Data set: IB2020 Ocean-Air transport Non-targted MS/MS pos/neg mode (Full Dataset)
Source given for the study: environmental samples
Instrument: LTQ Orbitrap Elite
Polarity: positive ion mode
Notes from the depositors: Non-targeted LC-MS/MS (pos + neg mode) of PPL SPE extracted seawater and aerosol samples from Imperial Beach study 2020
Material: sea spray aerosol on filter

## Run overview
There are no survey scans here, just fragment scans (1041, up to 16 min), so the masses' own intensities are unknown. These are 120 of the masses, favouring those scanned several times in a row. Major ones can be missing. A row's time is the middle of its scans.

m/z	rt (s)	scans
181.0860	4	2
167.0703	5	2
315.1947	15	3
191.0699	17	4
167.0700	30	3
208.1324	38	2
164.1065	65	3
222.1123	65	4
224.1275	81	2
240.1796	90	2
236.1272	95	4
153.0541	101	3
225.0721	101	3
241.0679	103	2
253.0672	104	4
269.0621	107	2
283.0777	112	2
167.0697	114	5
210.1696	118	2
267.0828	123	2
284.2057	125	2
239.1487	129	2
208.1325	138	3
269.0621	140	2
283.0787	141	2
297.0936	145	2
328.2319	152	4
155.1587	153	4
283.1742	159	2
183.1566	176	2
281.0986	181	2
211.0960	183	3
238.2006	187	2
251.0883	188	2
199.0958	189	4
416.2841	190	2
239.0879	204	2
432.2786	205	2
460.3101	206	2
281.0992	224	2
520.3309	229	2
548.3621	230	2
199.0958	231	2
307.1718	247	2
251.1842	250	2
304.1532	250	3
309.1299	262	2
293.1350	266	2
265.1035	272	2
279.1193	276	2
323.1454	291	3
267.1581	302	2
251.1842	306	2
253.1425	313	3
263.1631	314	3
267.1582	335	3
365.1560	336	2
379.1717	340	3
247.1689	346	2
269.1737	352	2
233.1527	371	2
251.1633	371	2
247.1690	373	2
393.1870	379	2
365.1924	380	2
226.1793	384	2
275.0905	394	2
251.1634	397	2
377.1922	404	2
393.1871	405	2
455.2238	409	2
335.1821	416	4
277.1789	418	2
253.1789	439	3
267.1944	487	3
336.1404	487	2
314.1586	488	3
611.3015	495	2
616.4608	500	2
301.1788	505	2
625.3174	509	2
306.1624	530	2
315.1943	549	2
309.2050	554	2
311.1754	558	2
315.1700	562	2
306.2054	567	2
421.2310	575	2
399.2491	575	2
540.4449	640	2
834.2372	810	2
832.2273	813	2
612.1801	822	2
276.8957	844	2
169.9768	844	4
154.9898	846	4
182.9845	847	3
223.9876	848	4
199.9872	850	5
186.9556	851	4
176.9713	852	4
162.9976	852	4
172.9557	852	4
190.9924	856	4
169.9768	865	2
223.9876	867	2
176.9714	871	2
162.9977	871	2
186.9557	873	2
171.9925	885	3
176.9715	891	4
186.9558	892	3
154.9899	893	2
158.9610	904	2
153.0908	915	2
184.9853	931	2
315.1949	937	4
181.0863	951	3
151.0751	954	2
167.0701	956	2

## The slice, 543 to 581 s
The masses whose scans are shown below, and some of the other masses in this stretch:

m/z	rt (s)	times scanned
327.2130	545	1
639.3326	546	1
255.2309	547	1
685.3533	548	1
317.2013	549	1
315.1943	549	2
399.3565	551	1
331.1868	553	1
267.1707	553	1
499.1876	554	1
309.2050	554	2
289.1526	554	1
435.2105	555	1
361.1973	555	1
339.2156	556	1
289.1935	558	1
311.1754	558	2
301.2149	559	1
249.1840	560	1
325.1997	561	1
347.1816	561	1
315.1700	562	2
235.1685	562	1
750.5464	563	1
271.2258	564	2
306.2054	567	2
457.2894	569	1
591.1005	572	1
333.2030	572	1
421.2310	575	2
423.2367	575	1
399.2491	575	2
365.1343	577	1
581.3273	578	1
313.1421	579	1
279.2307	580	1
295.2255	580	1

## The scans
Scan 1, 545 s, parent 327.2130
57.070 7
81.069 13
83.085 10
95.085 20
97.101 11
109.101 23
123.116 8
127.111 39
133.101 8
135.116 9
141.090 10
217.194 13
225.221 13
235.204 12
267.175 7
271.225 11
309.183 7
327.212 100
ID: Small ions: 135.116 C10H15+, 133.101 C10H13+, 127.111 C8H15O+, 123.116 C9H15+, 109.101 C8H13+, 97.101 C7H13+, 95.085 C7H11+, 83.085 C6H11+, 81.069 C6H9+. Tentative formulas, best first: C16H32NaO5+, score 0.10.

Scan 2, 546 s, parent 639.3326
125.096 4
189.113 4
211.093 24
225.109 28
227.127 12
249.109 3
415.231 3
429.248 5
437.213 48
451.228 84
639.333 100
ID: Likely formula C31H52O12 ([M+Na]+, ion C31H52NaO12+). Estimated probability 0.99.
Peak formulas, by exact mass:
- 639.333: precursor
- 451.228: C22H36NaO8+ loss of C9H16O4
- 437.213: C21H34NaO8+
- 227.127: C12H19O4+
- 225.109: C10H18NaO4+
- 211.093: C9H16NaO4+
- 125.096: C8H13O+

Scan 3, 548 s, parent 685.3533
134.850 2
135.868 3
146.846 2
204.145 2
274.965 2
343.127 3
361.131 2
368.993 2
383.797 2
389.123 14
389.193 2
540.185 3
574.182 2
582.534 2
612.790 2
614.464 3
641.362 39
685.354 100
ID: Likely formula C36H54O11 ([M+Na]+, ion C36H54NaO11+). Estimated probability 0.76.
Peak formulas, by exact mass:
- 685.354: precursor
- 641.362: C35H54NaO9+ loss of CO2
- 389.193: C20H30NaO6+
- 389.123: C20H21O8+

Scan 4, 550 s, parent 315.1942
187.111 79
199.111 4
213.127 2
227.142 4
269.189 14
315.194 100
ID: 1,4a-dimethyl-9-oxo-7-propan-2-yl-3,4,10,10a-tetrahydro-2H-phenanthrene-1-carboxylic acid, C20H26O3, [M+H]+, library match (level 2). SMILES CC(C)c1ccc2c(c1)C(=O)CC1C(C)(C(=O)O)CCCC21C.
Peak formulas, by exact mass:
- 315.194: precursor
- 269.189: C19H25O+ loss of CH2O2
- 227.142: C16H19O+ loss of C4H8O2
- 213.127: C15H17O+ loss of C5H10O2
- 199.111: C14H15O+ loss of C6H12O2
- 187.111: C13H15O+ loss of C7H12O2

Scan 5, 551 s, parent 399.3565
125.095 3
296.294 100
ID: [M+H]+ of C23H46N2O3; probably pendecamaine, CCCCCCCCCCCCCCCC(=O)NCCC[N+](C)(C)CC(=O)[O-] or a near isomer. Estimated probability 0.80. Class: Carboxylic acids and derivatives.
Peak formulas, by exact mass:
- 296.294: C19H38NO+ loss of C4H9NO2

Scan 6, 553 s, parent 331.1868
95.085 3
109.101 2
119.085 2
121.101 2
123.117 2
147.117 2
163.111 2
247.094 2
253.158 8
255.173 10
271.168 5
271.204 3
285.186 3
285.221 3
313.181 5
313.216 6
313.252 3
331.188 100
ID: Best ion formula, uncertain: C18H28NaO4+. Estimated probability 0.82.
Peak formulas, by exact mass:
- 331.188: precursor
- 271.168: C18H23O2+
- 255.173: C18H23O+
- 253.158: C18H21O+
- 247.094: C12H16NaO4+ loss of C6H12
- 163.111: C11H15O+ loss of C7H13NaO3
- 147.117: C11H15+ loss of C7H13NaO4
- 123.117: C9H15+
- 121.101: C9H13+
- 119.085: C9H11+
- 109.101: C8H13+
- 95.085: C7H11+

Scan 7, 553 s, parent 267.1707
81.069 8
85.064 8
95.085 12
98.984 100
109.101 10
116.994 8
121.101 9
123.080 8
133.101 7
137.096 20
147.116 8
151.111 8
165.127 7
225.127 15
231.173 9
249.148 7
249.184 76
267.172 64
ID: Best ion formula, uncertain: C12H28O4P+. Estimated probability 0.56.
Peak formulas, by exact mass:
- 267.172: precursor
- 165.127: C11H17O+
- 151.111: C10H15O+
- 147.116: C11H15+
- 137.096: C9H13O+
- 133.101: C10H13+
- 123.080: C8H11O+
- 121.101: C9H13+
- 109.101: C8H13+
- 98.984: H4O4P+ loss of C12H24
- 95.085: C7H11+
- 85.064: C5H9O+
- 81.069: C6H9+

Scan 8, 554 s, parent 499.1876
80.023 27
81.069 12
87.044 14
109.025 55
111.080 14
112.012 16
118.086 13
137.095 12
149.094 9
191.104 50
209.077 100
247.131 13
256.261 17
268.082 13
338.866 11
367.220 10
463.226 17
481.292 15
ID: Small ions: 137.095 C9H13O+, 118.086 C5H12NO2+, 111.080 C7H11O+, 87.044 C4H7O2+, 81.069 C6H9+.

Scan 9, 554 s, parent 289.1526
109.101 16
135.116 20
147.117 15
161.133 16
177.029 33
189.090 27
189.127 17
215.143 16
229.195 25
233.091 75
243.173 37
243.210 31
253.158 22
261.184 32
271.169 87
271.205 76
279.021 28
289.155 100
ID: Best ion formula, uncertain: C12H27NaO4P+.

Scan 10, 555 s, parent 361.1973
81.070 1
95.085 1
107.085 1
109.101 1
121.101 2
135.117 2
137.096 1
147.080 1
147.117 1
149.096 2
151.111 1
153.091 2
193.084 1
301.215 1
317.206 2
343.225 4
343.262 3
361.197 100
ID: Best ion formula, uncertain: C19H30NaO5+. Estimated probability 0.59.
Peak formulas, by exact mass:
- 361.197: precursor
- 193.084: C11H13O3+ loss of C8H17NaO2
- 153.091: C9H13O2+
- 151.111: C10H15O+
- 149.096: C10H13O+
- 147.117: C11H15+
- 147.080: C10H11O+
- 137.096: C9H13O+
- 135.117: C10H15+
- 121.101: C9H13+
- 109.101: C8H13+
- 107.085: C8H11+
- 95.085: C7H11+
- 81.070: C6H9+

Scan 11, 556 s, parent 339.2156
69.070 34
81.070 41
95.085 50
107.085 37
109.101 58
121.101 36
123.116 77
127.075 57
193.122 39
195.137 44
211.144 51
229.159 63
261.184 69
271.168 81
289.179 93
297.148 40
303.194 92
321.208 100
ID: Best ion formula, uncertain: C19H31O5+. Estimated probability 0.60.
Peak formulas, by exact mass:
- 303.194: C19H27O3+ loss of 2 H2O
- 289.179: C18H25O3+
- 271.168: C18H23O2+
- 261.184: C17H25O2+ loss of C2H6O3
- 229.159: C16H21O+
- 195.137: C12H19O2+ loss of C7H12O3
- 193.122: C12H17O2+ loss of C7H14O3
- 127.075: C7H11O2+
- 123.116: C9H15+
- 121.101: C9H13+
- 109.101: C8H13+
- 107.085: C8H11+
- 95.085: C7H11+
- 81.070: C6H9+
- 69.070: C5H9+

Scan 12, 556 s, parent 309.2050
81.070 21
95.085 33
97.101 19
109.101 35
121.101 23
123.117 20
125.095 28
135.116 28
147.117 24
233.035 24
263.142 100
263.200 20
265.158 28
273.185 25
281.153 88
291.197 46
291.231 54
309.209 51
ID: Best ion formula, uncertain: C18H29O4+.

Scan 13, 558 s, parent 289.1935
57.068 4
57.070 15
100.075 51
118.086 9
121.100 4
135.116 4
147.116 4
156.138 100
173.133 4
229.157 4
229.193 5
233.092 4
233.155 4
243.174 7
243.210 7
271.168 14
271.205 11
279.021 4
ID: Small ions: 156.138 C9H18NO+, 118.086 C5H12NO2+, 100.075 C5H10NO+. Tentative formulas, best first: C14H29N2O2S+, score 0.46.

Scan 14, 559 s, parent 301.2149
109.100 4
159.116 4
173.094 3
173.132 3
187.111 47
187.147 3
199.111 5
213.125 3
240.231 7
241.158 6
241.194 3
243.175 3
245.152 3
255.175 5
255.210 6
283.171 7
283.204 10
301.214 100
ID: The ion is C20H29O2+. Estimated probability 1.00.
Peak formulas, by exact mass:
- 301.214: precursor
- 283.204: C20H27O+ loss of H2O
- 255.210: C19H27+ loss of CH2O2
- 245.152: C16H21O2+ loss of C4H8
- 241.194: C18H25+ loss of C2H4O2
- 241.158: C17H21O+ loss of C3H8O
- 199.111: C14H15O+ loss of C6H14O
- 187.147: C14H19+ loss of C6H10O2
- 187.111: C13H15O+ loss of C7H14O
- 173.132: C13H17+ loss of C7H12O2
- 173.094: C12H13O+ loss of C8H16O
- 159.116: C12H15+ loss of C8H14O2
- 109.100: C8H13+ loss of C12H16O2

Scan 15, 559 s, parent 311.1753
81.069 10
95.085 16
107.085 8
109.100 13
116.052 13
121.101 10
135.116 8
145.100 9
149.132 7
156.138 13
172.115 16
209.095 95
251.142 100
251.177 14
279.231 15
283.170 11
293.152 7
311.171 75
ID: Small ions: 156.138 C9H18NO+, 149.132 C11H17+, 145.100 C11H13+, 135.116 C10H15+, 121.101 C9H13+, 109.100 C8H13+, 107.085 C8H11+, 95.085 C7H11+, 81.069 C6H9+.

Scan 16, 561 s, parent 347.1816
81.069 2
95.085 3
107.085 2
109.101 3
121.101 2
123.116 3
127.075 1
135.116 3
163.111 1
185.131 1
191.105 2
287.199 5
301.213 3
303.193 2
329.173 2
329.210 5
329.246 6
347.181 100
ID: Best ion formula, uncertain: C18H28NaO5+. A better scan would help confirm this. Estimated probability 0.69.
Structure candidates for C18H28O5 [M+Na]+, most likely first:
- Hymeglusin, CC(=CC(=O)O)C=C(C)CC(C)CCCCC1OC(=O)C1CO (22%)
- other (78%)
Peak formulas, by exact mass:
- 347.181: precursor
- 185.131: C14H17+
- 163.111: C11H15O+ loss of C7H13NaO4
- 135.116: C10H15+
- 127.075: C7H11O2+
- 123.116: C9H15+
- 121.101: C9H13+
- 109.101: C8H13+
- 107.085: C8H11+
- 95.085: C7H11+
- 81.069: C6H9+

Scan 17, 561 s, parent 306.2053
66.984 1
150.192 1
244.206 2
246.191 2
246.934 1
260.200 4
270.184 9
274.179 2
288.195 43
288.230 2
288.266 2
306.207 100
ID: Mass differences fit H2O to 288.195, 2 H2O to 270.184. Tentative formulas, best first: C18H28NO3+, score 0.90. If right, neutral C18H27NO3, [M+H]+. If C18H28NO3+: peaks explained: 288.195 C18H26NO2+, 274.179 C17H24NO2+, 270.184 C18H24NO+, 260.200 C17H26NO+.

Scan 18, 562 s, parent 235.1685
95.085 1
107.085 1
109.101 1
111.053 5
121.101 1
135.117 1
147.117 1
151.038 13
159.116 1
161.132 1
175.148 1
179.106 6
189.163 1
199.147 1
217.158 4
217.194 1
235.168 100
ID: Likely formula C15H22O2 ([M+H]+, ion C15H23O2+).

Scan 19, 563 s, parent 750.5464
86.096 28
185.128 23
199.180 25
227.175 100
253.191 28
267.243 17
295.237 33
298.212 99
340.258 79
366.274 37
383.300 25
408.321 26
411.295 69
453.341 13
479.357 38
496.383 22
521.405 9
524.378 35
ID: Likely formula C39H71N7O7 ([M+H]+, ion C39H72N7O7+). Estimated probability 0.97.
Structure candidates for C39H71N7O7 [M+H]+, most likely first:
- CC(C)CC1NC(=O)C(C)NC(=O)C(CC(C)C)NC(=O)C(CC(C)C)NC(=O)C(CC(C)C)NC(=O)C(CC(C)C)NC(=O)C(CC(C)C)NC1=O (in silico) (13%)
- other (87%)
Peak formulas, by exact mass:
- 524.378: C27H50N5O5+
- 521.405: C29H53N4O4+
- 496.383: C26H50N5O4+
- 479.357: C26H47N4O4+
- 453.341: C24H45N4O4+
- 411.295: C21H39N4O4+
- 408.321: C23H42N3O3+
- 383.300: C20H39N4O3+
- 366.274: C20H36N3O3+
- 340.258: C18H34N3O3+
- 298.212: C15H28N3O3+
- 295.237: C17H31N2O2+
- 253.191: C14H25N2O2+
- 227.175: C12H23N2O2+
- 199.180: C11H23N2O+
- 185.128: C9H17N2O2+
- 86.096: C5H12N+

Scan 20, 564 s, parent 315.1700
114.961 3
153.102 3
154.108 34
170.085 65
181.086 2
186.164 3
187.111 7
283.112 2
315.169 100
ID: Small ions: 154.108 C6H12N5+, 153.102 C8H13N2O+.

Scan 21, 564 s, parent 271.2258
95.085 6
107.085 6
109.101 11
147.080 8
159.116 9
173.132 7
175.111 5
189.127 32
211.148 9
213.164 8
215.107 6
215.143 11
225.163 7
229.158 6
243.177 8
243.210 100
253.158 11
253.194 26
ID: Best ion formula, uncertain: C16H31O3+. A better scan would help confirm this.

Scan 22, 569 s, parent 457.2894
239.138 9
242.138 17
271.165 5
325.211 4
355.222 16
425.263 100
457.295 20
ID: Best ion formula, uncertain: C23H41N2O7+. Estimated probability 0.64.
Peak formulas, by exact mass:
- 425.263: C22H37N2O6+ loss of CH4O
- 355.222: C18H31N2O5+ loss of C5H10O2
- 325.211: C17H29N2O4+ loss of C6H12O3
- 271.165: C13H23N2O4+ loss of C10H18O3
- 242.138: C12H20NO4+
- 239.138: C12H19N2O3+

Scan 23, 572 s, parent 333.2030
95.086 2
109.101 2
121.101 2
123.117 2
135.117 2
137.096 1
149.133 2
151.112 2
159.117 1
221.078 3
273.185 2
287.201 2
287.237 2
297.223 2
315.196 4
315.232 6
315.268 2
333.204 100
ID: Small ions: 121.101 C9H13+, 109.101 C8H13+.

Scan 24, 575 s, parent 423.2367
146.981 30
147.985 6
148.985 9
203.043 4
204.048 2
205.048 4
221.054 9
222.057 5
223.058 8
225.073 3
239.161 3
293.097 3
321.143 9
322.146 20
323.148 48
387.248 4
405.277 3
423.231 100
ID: Best ion formula, uncertain: C18H39NaO7P+. What was isolated is the M+2 isotope of that ion.

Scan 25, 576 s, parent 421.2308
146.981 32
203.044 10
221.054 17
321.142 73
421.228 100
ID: Likely formula C18H39O7P ([M+Na]+, ion C18H39NaO7P+). Estimated probability 1.00.
Structure candidates for C18H39O7P [M+Na]+, most likely first:
- Tri(butoxyethyl)phosphate, CCCCOCCOP(=O)(OCCOCCCC)OCCOCCCC (17%)
- other (83%)
Peak formulas, by exact mass:
- 421.228: precursor
- 321.142: C12H27NaO6P+ loss of C6H12O
- 221.054: C6H15NaO5P+
- 203.044: C6H13NaO4P+
- 146.981: C2H5NaO4P+

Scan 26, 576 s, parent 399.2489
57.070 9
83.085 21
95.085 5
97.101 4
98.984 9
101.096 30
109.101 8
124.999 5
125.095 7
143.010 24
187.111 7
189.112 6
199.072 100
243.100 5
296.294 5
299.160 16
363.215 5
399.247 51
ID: Comes out with scan 25, and the two masses fit one molecule, C18H39O7P, as [M+Na]+ there and [M+H]+ here. [M+H]+ of C18H39O7P. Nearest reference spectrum Tri(butoxyethyl)phosphate, CCCCOCCOP(=O)(OCCOCCCC)OCCOCCCC; the fit is partial, so an isomer is as likely.
Peak formulas, by exact mass:
- 399.247: precursor
- 299.160: C12H28O6P+ loss of C6H12O
- 199.072: C6H16O5P+
- 143.010: C2H8O5P+
- 124.999: C2H6O4P+
- 101.096: C6H13O+
- 98.984: H4O4P+
- 83.085: C6H11+
- 57.070: C4H9+

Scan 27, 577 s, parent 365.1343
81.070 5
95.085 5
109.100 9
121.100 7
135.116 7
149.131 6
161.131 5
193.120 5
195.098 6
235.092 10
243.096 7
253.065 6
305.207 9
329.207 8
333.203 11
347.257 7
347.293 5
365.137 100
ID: Best ion formula, uncertain: C20H22NaO5+.

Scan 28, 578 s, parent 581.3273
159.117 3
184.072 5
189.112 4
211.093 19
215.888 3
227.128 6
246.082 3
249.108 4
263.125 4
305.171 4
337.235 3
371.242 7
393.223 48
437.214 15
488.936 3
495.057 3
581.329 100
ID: Best ion formula, uncertain: C29H50NaO10+.
Peak formulas, by exact mass:
- 581.329: precursor
- 437.214: C21H34NaO8+ loss of C8H16O2
- 393.223: C20H34NaO6+ loss of C9H16O4
- 371.242: C20H35O6+
- 337.235: C20H33O4+
- 305.171: C16H26NaO4+
- 249.108: C12H18NaO4+
- 211.093: C9H16NaO4+
- 189.112: C9H17O4+
- 159.117: C12H15+

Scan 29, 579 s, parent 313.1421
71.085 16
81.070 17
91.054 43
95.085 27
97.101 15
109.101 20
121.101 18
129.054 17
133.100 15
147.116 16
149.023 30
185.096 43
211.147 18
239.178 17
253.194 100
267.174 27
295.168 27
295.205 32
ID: The ion is C19H21O4+. Estimated probability 0.91.
Peak formulas, by exact mass:
- 211.147: C16H19+ loss of C3H2O4
- 185.096: C13H13O+ loss of C6H8O3
- 149.023: C8H5O3+ loss of C11H16O
- 147.116: C11H15+ loss of C8H6O4
- 133.100: C10H13+ loss of C9H8O4
- 129.054: C6H9O3+ loss of C13H12O
- 121.101: C9H13+ loss of C10H8O4
- 109.101: C8H13+
- 97.101: C7H13+
- 95.085: C7H11+
- 91.054: C7H7+
- 81.070: C6H9+
- 71.085: C5H11+

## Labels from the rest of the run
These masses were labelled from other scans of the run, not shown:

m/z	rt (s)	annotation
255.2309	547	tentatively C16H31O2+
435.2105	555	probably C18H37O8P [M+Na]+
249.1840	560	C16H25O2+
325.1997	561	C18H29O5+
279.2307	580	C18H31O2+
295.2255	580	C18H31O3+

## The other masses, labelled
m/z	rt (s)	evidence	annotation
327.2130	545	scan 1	unlabelled
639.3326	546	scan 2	probably C31H52O12 [M+Na]+
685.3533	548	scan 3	probably C36H54O11 [M+Na]+
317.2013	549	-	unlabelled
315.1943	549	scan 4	putatively 1,4a-dimethyl-9-oxo-7-propan-2-yl-3,4,10,10a-tetrahydro-2H-phenanthrene-1-carboxylic acid, C20H26O3 [M+H]+
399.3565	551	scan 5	likely pendecamaine or an isomer, C23H46N2O3 [M+H]+, usually a lab contaminant
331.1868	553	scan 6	tentatively C18H28NaO4+
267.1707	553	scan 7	tentatively C12H28O4P+
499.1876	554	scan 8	unlabelled
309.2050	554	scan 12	tentatively C18H29O4+
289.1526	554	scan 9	tentatively C12H27NaO4P+
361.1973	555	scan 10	tentatively C19H30NaO5+
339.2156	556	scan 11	tentatively C19H31O5+
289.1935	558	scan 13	unlabelled
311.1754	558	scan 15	unlabelled
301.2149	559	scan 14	C20H29O2+
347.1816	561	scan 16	tentatively C18H28NaO5+
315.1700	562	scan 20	unlabelled
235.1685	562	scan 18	probably C15H22O2 [M+H]+
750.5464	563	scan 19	probably C39H71N7O7 [M+H]+
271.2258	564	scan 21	tentatively C16H31O3+
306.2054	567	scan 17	unlabelled
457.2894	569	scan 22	tentatively C23H41N2O7+
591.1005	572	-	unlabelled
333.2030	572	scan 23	unlabelled
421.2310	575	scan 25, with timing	probably [M+Na]+ of the molecule that gives 399.2491 (tentatively Tri(butoxyethyl)phosphate or an isomer), usually a lab contaminant
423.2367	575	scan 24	perhaps an isotope peak of C18H39NaO7P+
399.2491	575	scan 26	tentatively Tri(butoxyethyl)phosphate or an isomer, C18H39O7P [M+H]+, usually a lab contaminant
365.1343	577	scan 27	tentatively C20H22NaO5+
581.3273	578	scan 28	tentatively C29H50NaO10+
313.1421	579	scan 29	C19H21O4+

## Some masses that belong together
- At 575 s, 2 masses probably come from one molecule, tentatively Tri(butoxyethyl)phosphate or an isomer (C18H39O7P), usually a lab contaminant: 399.2491 [M+H]+ and 421.2310 [M+Na]+.